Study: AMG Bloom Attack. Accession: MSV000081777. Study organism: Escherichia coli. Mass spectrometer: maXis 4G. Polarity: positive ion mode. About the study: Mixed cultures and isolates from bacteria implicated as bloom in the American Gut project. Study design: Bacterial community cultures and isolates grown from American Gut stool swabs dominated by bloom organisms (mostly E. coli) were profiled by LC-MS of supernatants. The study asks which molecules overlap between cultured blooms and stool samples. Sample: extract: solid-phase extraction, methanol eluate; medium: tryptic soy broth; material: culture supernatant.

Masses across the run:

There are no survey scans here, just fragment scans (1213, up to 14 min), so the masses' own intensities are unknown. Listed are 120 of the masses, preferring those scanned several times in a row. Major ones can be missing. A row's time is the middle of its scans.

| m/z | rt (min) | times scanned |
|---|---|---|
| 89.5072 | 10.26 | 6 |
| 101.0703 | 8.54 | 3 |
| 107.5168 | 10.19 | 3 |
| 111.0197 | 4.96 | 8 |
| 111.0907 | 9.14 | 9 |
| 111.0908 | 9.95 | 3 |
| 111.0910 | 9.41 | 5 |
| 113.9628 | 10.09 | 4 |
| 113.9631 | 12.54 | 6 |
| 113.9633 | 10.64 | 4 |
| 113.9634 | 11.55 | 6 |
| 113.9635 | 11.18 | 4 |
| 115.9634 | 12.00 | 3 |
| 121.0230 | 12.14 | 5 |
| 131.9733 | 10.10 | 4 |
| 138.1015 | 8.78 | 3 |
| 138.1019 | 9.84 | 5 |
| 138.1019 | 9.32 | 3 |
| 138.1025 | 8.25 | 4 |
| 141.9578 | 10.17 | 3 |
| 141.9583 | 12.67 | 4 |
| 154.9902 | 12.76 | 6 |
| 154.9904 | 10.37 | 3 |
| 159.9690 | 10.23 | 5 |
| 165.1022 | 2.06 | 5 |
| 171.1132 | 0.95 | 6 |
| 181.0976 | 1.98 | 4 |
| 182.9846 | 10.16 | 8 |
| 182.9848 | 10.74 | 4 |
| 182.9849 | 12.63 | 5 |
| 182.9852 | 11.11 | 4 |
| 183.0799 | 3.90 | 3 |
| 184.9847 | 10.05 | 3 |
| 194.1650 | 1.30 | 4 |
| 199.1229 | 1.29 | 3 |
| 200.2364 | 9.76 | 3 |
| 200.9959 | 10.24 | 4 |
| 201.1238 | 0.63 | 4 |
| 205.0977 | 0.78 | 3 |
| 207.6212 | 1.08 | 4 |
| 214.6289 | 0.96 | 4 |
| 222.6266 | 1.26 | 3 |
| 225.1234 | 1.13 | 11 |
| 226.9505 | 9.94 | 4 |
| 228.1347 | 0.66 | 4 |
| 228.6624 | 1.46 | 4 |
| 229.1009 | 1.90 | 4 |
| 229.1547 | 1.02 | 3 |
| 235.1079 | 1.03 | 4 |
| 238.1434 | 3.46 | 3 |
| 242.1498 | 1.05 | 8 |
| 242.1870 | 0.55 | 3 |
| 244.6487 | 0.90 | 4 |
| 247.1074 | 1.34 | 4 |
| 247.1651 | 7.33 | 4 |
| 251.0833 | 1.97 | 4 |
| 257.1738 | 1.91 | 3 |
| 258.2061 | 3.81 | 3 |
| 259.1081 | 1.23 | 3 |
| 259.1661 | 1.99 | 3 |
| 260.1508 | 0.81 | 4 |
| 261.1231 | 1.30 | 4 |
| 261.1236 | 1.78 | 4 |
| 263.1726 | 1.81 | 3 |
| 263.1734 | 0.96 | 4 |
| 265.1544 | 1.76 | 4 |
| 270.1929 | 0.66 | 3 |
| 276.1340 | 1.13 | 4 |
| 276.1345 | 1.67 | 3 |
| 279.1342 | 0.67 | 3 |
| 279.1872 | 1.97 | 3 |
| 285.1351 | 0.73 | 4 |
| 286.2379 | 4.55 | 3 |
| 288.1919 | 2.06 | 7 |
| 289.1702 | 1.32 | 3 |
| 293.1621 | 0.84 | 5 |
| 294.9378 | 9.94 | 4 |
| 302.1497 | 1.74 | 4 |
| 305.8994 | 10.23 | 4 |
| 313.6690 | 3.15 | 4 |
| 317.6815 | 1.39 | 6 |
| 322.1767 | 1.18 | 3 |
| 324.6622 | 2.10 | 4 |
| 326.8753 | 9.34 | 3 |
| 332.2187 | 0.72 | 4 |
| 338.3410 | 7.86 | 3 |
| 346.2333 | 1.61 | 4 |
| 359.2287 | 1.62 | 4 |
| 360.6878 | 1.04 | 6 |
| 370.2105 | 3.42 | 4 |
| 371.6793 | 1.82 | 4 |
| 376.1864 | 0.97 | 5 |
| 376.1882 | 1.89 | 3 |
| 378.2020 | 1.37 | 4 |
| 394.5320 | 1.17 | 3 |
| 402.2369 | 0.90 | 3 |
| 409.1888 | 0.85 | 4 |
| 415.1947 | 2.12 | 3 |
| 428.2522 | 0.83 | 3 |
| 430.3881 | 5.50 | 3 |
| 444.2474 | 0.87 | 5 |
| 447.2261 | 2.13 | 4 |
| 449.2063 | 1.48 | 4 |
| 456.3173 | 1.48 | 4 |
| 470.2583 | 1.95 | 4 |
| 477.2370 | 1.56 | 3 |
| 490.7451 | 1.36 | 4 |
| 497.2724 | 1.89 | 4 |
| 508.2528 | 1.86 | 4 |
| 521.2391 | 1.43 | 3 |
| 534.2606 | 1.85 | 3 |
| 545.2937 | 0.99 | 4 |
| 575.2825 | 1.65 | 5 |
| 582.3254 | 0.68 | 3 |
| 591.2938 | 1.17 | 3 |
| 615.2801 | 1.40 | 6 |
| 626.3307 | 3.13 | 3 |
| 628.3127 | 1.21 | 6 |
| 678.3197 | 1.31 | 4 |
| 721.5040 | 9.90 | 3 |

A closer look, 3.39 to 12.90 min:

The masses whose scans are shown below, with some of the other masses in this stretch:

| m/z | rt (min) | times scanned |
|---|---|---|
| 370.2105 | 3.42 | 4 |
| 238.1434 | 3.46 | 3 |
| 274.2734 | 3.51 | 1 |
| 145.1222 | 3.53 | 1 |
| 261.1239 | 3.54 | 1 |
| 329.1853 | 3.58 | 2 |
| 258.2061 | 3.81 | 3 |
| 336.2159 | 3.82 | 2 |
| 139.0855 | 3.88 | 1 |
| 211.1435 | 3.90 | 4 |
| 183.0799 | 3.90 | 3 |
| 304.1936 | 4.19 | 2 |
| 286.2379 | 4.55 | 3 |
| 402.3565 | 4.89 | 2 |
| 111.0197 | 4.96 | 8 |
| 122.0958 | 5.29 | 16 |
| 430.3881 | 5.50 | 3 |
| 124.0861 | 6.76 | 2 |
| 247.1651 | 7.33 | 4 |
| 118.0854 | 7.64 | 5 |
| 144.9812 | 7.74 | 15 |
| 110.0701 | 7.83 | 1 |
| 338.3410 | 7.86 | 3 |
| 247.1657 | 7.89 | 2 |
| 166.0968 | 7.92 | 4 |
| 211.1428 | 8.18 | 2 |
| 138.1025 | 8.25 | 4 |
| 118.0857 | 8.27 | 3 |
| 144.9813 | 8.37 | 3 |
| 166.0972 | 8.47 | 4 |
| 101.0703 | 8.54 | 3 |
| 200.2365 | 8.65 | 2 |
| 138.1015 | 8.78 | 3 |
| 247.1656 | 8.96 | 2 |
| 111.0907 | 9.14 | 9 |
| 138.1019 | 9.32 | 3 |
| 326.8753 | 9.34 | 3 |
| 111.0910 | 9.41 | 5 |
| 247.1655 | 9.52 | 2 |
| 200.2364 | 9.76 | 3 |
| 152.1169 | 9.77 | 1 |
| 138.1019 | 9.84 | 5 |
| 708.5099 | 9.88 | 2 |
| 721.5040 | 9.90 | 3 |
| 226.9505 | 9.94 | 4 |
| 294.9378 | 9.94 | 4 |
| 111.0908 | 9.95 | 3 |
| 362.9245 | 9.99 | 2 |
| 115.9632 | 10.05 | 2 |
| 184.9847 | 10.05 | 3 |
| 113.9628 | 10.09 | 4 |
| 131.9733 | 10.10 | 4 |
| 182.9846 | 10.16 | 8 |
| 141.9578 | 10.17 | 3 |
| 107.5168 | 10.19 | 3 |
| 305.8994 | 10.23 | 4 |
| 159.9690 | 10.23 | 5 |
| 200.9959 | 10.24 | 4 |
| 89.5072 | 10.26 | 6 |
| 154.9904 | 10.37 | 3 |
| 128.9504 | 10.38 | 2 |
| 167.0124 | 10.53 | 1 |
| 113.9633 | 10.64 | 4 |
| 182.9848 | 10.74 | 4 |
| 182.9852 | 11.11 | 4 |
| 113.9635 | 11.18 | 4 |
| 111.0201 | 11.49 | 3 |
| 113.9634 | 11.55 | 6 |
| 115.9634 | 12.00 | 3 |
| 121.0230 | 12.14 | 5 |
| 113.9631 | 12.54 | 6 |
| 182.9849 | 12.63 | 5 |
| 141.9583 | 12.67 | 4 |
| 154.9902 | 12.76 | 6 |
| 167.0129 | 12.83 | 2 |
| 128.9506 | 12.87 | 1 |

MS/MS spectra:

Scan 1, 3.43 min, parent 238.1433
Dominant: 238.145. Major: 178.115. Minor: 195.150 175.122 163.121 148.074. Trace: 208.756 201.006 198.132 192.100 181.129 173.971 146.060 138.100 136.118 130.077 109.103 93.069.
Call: Best ion formula, uncertain: C13H20NO3+. A better scan would help confirm this.

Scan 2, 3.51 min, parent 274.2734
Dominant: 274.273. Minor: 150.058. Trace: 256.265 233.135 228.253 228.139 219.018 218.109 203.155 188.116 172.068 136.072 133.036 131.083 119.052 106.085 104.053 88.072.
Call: Best ion formula, uncertain: C16H36NO2+. A better scan would help confirm this.

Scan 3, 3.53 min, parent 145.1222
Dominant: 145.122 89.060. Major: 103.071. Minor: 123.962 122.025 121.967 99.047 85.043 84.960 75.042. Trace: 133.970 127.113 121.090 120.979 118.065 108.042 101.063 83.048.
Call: Ion formula C8H17O2+; adduct and structure open. A better scan would help confirm this.

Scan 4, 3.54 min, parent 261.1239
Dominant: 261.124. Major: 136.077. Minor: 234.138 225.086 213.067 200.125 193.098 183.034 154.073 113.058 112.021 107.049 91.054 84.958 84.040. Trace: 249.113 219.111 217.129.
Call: Tentatively cyclo(tyrosyl-prolyl), O=C1NC(Cc2ccc(O)cc2)C(=O)N2CCCC12 or a related isomer (C14H16N2O3, [M+H]+).

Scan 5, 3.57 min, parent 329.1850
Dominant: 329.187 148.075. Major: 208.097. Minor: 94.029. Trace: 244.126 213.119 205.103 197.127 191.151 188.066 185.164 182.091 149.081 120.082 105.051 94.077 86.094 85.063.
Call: Best ion formula, uncertain: C19H25N2O3+.
Peak formulas, by exact mass: 94.029 = C5H4NO+; 120.082 = C8H10N+; 148.075 = C9H10NO+; 197.127 = C10H17N2O2+; 208.097 = C11H14NO3+; 329.187 = C19H25N2O3+ (precursor)

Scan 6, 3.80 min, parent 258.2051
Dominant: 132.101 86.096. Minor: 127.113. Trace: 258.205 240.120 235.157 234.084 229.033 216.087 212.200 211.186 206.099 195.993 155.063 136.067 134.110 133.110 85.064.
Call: C14H28NO3+; most likely C14H27NO3 as [M+H]+. No structure assigned. Class: Carboxylic acids and derivatives. A better scan would help confirm this.
Peak formulas, by exact mass: 85.064 = C5H9O+; 86.096 = C5H12N+; 127.113 = C8H15O+; 132.101 = C6H14NO2+; 212.200 = C13H26NO+; 258.205 = C14H28NO3+ (precursor)

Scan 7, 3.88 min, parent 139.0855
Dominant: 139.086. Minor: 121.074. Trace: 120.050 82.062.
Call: C7H11N2O+; most likely C7H10N2O as [M+H]+. No structure assigned. A better scan would help confirm this.
Peak formulas, by exact mass: 121.074 = C7H9N2+; 139.086 = C7H11N2O+ (precursor)
Ranked candidates for C7H10N2O [M+H]+: 2-methyl-4,5,6,6a-tetrahydrocyclopenta[d]imidazol-5-ol, CC1=NC2CC(O)CC2=N1 (0.22); 1-(3-methyl-1,2-dihydropyrazin-6-yl)ethanone, CC(=O)C1=CN=C(C)CN1 (0.07); (2-ethenyl-5-methyl-1H-imidazol-4-yl)methanol, C=Cc1nc(CO)c(C)[nH]1 (0.04); 2-(2-amino-4-pyridinyl)ethanol, Nc1cc(CCO)ccn1 (0.03); something else (0.64)

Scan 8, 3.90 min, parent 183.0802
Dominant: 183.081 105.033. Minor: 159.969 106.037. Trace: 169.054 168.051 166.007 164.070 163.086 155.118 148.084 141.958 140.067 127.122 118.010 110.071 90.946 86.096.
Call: [M+H]+ of C13H10O; best candidate, uncertain: Benzophenone, O=C(c1ccccc1)c1ccccc1. Class: Benzene and substituted derivatives.
Peak formulas, by exact mass: 105.033 = C7H5O+; 183.081 = C13H11O+ (precursor)
Ranked candidates for C13H10O [M+H]+: Benzophenone, O=C(c1ccccc1)c1ccccc1 (0.59); something else (0.41)

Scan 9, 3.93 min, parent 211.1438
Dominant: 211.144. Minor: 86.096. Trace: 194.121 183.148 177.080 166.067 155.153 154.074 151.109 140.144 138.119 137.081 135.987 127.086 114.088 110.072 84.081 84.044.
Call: Tentatively Cyclo(proline-leucine), CC(C)CC1NC(=O)C2CCCN2C1=O or a related isomer (C11H18N2O2, [M+H]+). Class: Carboxylic acids and derivatives.
Peak formulas, by exact mass: 84.044 = C4H6NO+; 84.081 = C5H10N+; 86.096 = C5H12N+; 127.086 = C6H11N2O+; 140.144 = C9H18N+; 155.153 = C9H19N2+; 183.148 = C10H19N2O+; 211.144 = C11H19N2O2+ (precursor)

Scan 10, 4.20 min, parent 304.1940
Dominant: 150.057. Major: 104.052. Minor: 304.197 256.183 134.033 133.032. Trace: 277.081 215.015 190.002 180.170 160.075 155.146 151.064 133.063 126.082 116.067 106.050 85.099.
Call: [M+H]+ of C15H29NO3S; probably 2-(decanoylamino)-4-methylsulfanylbutanoic acid, CCCCCCCCCC(=O)NC(CCSC)C(=O)O or a near isomer. Class: Carboxylic acids and derivatives.
Peak formulas, by exact mass: 104.052 = C4H10NS+; 106.050 = C3H8NO3+; 133.032 = C5H9O2S+; 150.057 = C5H12NO2S+
Ranked candidates for C15H29NO3S [M+H]+: 2-(decanoylamino)-4-methylsulfanylbutanoic acid, CCCCCCCCCC(=O)NC(CCSC)C(=O)O (0.43); something else (0.57)

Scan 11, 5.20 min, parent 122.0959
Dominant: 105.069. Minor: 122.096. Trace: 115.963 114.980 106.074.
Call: Ion formula C8H12N+; adduct and structure open.
Peak formulas, by exact mass: 105.069 = C8H9+; 122.096 = C8H12N+ (precursor)

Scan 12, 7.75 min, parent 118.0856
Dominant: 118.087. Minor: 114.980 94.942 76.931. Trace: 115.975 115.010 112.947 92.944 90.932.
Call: Ion formula C5H12NO2+; adduct and structure open. A better scan would help confirm this.

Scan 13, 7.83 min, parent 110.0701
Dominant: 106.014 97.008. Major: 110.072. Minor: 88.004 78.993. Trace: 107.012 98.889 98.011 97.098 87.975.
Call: Ion formula C5H8N3+; adduct and structure open. A better scan would help confirm this. Some main peaks are unassigned, so the spectrum may be mixed.

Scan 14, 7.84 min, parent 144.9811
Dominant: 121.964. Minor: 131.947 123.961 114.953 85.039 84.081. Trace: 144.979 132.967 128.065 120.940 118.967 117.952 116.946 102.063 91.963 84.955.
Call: No formula scored well. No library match.

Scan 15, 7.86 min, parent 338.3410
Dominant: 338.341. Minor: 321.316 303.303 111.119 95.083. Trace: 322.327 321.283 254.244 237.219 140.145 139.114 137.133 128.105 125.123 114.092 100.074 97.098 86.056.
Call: Likely the lipid FA 22:1 amide (C22H43NO, [M+H]+).

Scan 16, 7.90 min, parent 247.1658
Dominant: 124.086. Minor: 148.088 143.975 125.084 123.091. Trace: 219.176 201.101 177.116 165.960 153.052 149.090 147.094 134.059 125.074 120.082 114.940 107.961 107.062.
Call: Best ion formula, uncertain: C12H19N6+.
Peak formulas, by exact mass: 120.082 = C8H10N+; 123.091 = C7H11N2+; 124.086 = C6H10N3+; 148.088 = C8H10N3+

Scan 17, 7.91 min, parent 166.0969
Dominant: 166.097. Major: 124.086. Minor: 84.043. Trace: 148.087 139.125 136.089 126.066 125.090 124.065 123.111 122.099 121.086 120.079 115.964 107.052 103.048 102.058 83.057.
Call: C8H12N3O+; most likely C8H11N3O as [M+H]+. No structure assigned. A better scan would help confirm this.
Peak formulas, by exact mass: 84.043 = C4H6NO+; 124.086 = C6H10N3+; 126.066 = C5H8N3O+; 148.087 = C8H10N3+; 166.097 = C8H12N3O+ (precursor)
Ranked candidates for C8H11N3O [M+H]+: N-(2,5-dimethylpyrimidin-4-yl)acetamide, CC(=O)Nc1nc(C)ncc1C (in silico) (0.08); CC(=O)Nc1cnc(C)nc1C (in silico) (0.04); CC(=O)Nc1nc(C)cnc1C (in silico) (0.03); something else (0.85)

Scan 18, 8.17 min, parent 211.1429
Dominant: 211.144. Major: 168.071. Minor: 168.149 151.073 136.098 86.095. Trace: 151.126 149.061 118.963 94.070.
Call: Ion formula C11H19N2O2+; adduct and structure open. A better scan would help confirm this.

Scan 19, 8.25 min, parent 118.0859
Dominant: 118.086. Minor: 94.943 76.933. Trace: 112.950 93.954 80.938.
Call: Best ion formula, uncertain: C5H12NO2+.

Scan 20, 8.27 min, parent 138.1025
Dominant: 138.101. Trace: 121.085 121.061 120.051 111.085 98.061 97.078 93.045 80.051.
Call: Best ion formula, uncertain: C7H12N3+.

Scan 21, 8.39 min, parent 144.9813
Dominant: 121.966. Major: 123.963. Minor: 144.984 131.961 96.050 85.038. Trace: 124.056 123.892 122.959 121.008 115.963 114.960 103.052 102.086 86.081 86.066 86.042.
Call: Best ion formula, uncertain: C2H7ClO3P+. A better scan would help confirm this. Some main peaks are unassigned, so the spectrum may be mixed.

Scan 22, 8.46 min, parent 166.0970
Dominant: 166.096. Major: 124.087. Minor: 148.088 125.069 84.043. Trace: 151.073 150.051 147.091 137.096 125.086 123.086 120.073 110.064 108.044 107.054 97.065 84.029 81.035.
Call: C8H12N3O+; most likely C8H11N3O as [M+H]+. No structure assigned. Class: Organonitrogen compounds. A better scan would help confirm this.
Peak formulas, by exact mass: 84.043 = C4H6NO+; 97.065 = C6H9O+; 124.087 = C6H10N3+; 148.088 = C8H10N3+; 166.096 = C8H12N3O+ (precursor)

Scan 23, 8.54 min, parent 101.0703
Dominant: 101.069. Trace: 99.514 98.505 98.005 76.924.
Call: Best ion formula, uncertain: C4H9N2O+. A better scan would help confirm this.

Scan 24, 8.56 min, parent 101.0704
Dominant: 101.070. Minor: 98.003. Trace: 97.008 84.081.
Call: Best ion formula, uncertain: C4H9N2O+.

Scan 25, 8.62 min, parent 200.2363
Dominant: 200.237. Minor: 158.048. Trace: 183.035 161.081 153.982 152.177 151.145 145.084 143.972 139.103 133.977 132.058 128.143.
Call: Best ion formula, uncertain: C13H30N+. A better scan would help confirm this.

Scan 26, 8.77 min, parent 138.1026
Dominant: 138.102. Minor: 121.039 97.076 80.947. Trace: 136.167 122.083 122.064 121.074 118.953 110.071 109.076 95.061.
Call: Best ion formula, uncertain: C7H12N3+.

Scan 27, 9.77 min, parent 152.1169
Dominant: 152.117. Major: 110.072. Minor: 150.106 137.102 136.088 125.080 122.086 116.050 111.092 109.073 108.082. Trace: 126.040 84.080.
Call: Fragments with one fitting formula: 111.092 C6H11N2+, 84.080 C5H10N+. Often a marker: 84.080 (lysine or pipecolate immonium); isomers are possible. No formula scored well. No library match.

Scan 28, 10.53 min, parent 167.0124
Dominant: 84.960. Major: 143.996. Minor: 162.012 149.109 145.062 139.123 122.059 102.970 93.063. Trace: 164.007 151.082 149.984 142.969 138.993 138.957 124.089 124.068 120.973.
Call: Probably not a sample metabolite as such: calcium adduct ion, CaC5H7N2O2+. A better scan would help confirm this.

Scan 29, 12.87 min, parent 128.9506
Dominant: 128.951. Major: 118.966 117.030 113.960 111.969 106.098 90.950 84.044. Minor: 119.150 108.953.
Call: Best ion formula, uncertain: C2H3Cl2O2+. Some main peaks are unassigned, so the spectrum may be mixed.

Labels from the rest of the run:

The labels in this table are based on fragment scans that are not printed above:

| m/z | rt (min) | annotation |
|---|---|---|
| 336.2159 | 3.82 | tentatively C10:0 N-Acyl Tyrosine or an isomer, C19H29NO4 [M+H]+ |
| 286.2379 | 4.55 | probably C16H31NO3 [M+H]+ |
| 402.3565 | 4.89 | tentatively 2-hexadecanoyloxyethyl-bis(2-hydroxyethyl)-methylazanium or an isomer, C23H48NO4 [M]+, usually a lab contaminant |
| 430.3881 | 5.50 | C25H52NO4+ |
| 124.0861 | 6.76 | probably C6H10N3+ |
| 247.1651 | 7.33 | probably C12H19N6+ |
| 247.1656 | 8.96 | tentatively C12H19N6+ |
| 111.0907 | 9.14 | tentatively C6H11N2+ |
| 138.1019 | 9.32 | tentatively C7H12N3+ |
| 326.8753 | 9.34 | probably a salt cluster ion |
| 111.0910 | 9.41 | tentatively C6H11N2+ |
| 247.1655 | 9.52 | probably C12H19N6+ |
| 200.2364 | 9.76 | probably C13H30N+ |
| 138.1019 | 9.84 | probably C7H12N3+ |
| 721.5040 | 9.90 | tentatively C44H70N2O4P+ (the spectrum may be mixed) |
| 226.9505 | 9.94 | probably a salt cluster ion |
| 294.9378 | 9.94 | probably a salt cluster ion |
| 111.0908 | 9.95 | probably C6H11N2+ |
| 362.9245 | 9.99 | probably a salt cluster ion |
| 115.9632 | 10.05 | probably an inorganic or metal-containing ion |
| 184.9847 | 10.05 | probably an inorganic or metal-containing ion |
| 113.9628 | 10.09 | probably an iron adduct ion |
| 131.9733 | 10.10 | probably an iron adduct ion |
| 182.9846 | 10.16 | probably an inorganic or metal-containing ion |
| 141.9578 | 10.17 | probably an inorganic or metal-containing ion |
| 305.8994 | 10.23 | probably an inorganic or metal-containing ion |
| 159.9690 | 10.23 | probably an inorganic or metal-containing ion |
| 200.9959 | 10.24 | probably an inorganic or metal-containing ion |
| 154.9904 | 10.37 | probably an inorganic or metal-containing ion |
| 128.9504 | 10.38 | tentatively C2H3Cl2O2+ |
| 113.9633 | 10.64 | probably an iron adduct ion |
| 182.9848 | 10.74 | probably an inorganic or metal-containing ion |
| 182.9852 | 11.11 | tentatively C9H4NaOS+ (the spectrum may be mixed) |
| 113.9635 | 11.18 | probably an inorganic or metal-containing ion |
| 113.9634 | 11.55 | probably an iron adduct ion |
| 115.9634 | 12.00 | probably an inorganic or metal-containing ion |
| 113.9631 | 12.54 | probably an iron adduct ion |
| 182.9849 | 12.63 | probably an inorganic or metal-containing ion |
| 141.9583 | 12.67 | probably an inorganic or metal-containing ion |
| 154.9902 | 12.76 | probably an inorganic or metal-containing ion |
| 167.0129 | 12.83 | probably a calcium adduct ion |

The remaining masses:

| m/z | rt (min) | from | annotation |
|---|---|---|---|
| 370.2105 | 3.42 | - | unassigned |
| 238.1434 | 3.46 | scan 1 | tentatively C13H20NO3+ |
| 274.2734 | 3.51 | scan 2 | tentatively C16H36NO2+ |
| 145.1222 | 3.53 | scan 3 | probably C8H17O2+ |
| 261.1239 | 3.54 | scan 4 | tentatively cyclo(tyrosyl-prolyl) or an isomer, C14H16N2O3 [M+H]+ |
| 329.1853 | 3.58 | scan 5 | tentatively C19H25N2O3+ |
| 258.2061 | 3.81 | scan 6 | probably C14H27NO3 [M+H]+ |
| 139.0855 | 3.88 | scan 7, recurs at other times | probably C7H10N2O [M+H]+ (perhaps background, or a peak's tail) |
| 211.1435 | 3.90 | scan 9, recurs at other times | tentatively Cyclo(proline-leucine) or an isomer, C11H18N2O2 [M+H]+ (perhaps background, or a peak's tail) |
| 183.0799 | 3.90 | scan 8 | tentatively Benzophenone, C13H10O [M+H]+, usually a lab contaminant |
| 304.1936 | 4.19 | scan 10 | likely 2-(decanoylamino)-4-methylsulfanylbutanoic acid or an isomer, C15H29NO3S [M+H]+ |
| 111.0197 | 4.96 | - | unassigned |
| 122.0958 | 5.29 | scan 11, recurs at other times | C8H12N+ (perhaps background, or a peak's tail) |
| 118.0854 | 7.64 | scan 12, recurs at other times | probably C5H12NO2+ (perhaps background, or a peak's tail) |
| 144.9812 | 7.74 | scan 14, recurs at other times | unassigned (perhaps background, or a peak's tail) |
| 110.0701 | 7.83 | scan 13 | probably C5H8N3+ (the spectrum may be mixed) |
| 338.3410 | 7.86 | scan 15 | likely FA 22:1 amide, C22H43NO [M+H]+, usually a lab contaminant |
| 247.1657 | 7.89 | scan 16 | tentatively C12H19N6+ |
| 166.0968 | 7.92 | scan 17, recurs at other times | probably C8H11N3O [M+H]+ (perhaps background, or a peak's tail) |
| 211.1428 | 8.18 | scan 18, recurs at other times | probably C11H19N2O2+ (perhaps background, or a peak's tail) |
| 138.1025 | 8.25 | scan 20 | tentatively C7H12N3+ |
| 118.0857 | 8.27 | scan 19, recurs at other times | tentatively C5H12NO2+ (perhaps background, or a peak's tail) |
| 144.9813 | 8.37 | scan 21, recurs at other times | tentatively C2H7ClO3P+ (the spectrum may be mixed) (perhaps background, or a peak's tail) |
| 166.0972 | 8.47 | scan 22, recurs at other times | probably C8H11N3O [M+H]+ (perhaps background, or a peak's tail) |
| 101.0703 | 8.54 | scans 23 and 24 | tentatively C4H9N2O+ |
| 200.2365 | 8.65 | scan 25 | tentatively C13H30N+ |
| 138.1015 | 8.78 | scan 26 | tentatively C7H12N3+ |
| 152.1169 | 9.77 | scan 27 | unassigned |
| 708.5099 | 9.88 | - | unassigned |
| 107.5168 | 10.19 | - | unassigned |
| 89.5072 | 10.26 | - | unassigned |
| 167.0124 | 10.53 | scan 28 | probably a calcium adduct ion |
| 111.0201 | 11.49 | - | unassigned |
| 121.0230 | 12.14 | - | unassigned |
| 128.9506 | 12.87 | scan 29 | tentatively C2H3Cl2O2+ (the spectrum may be mixed) |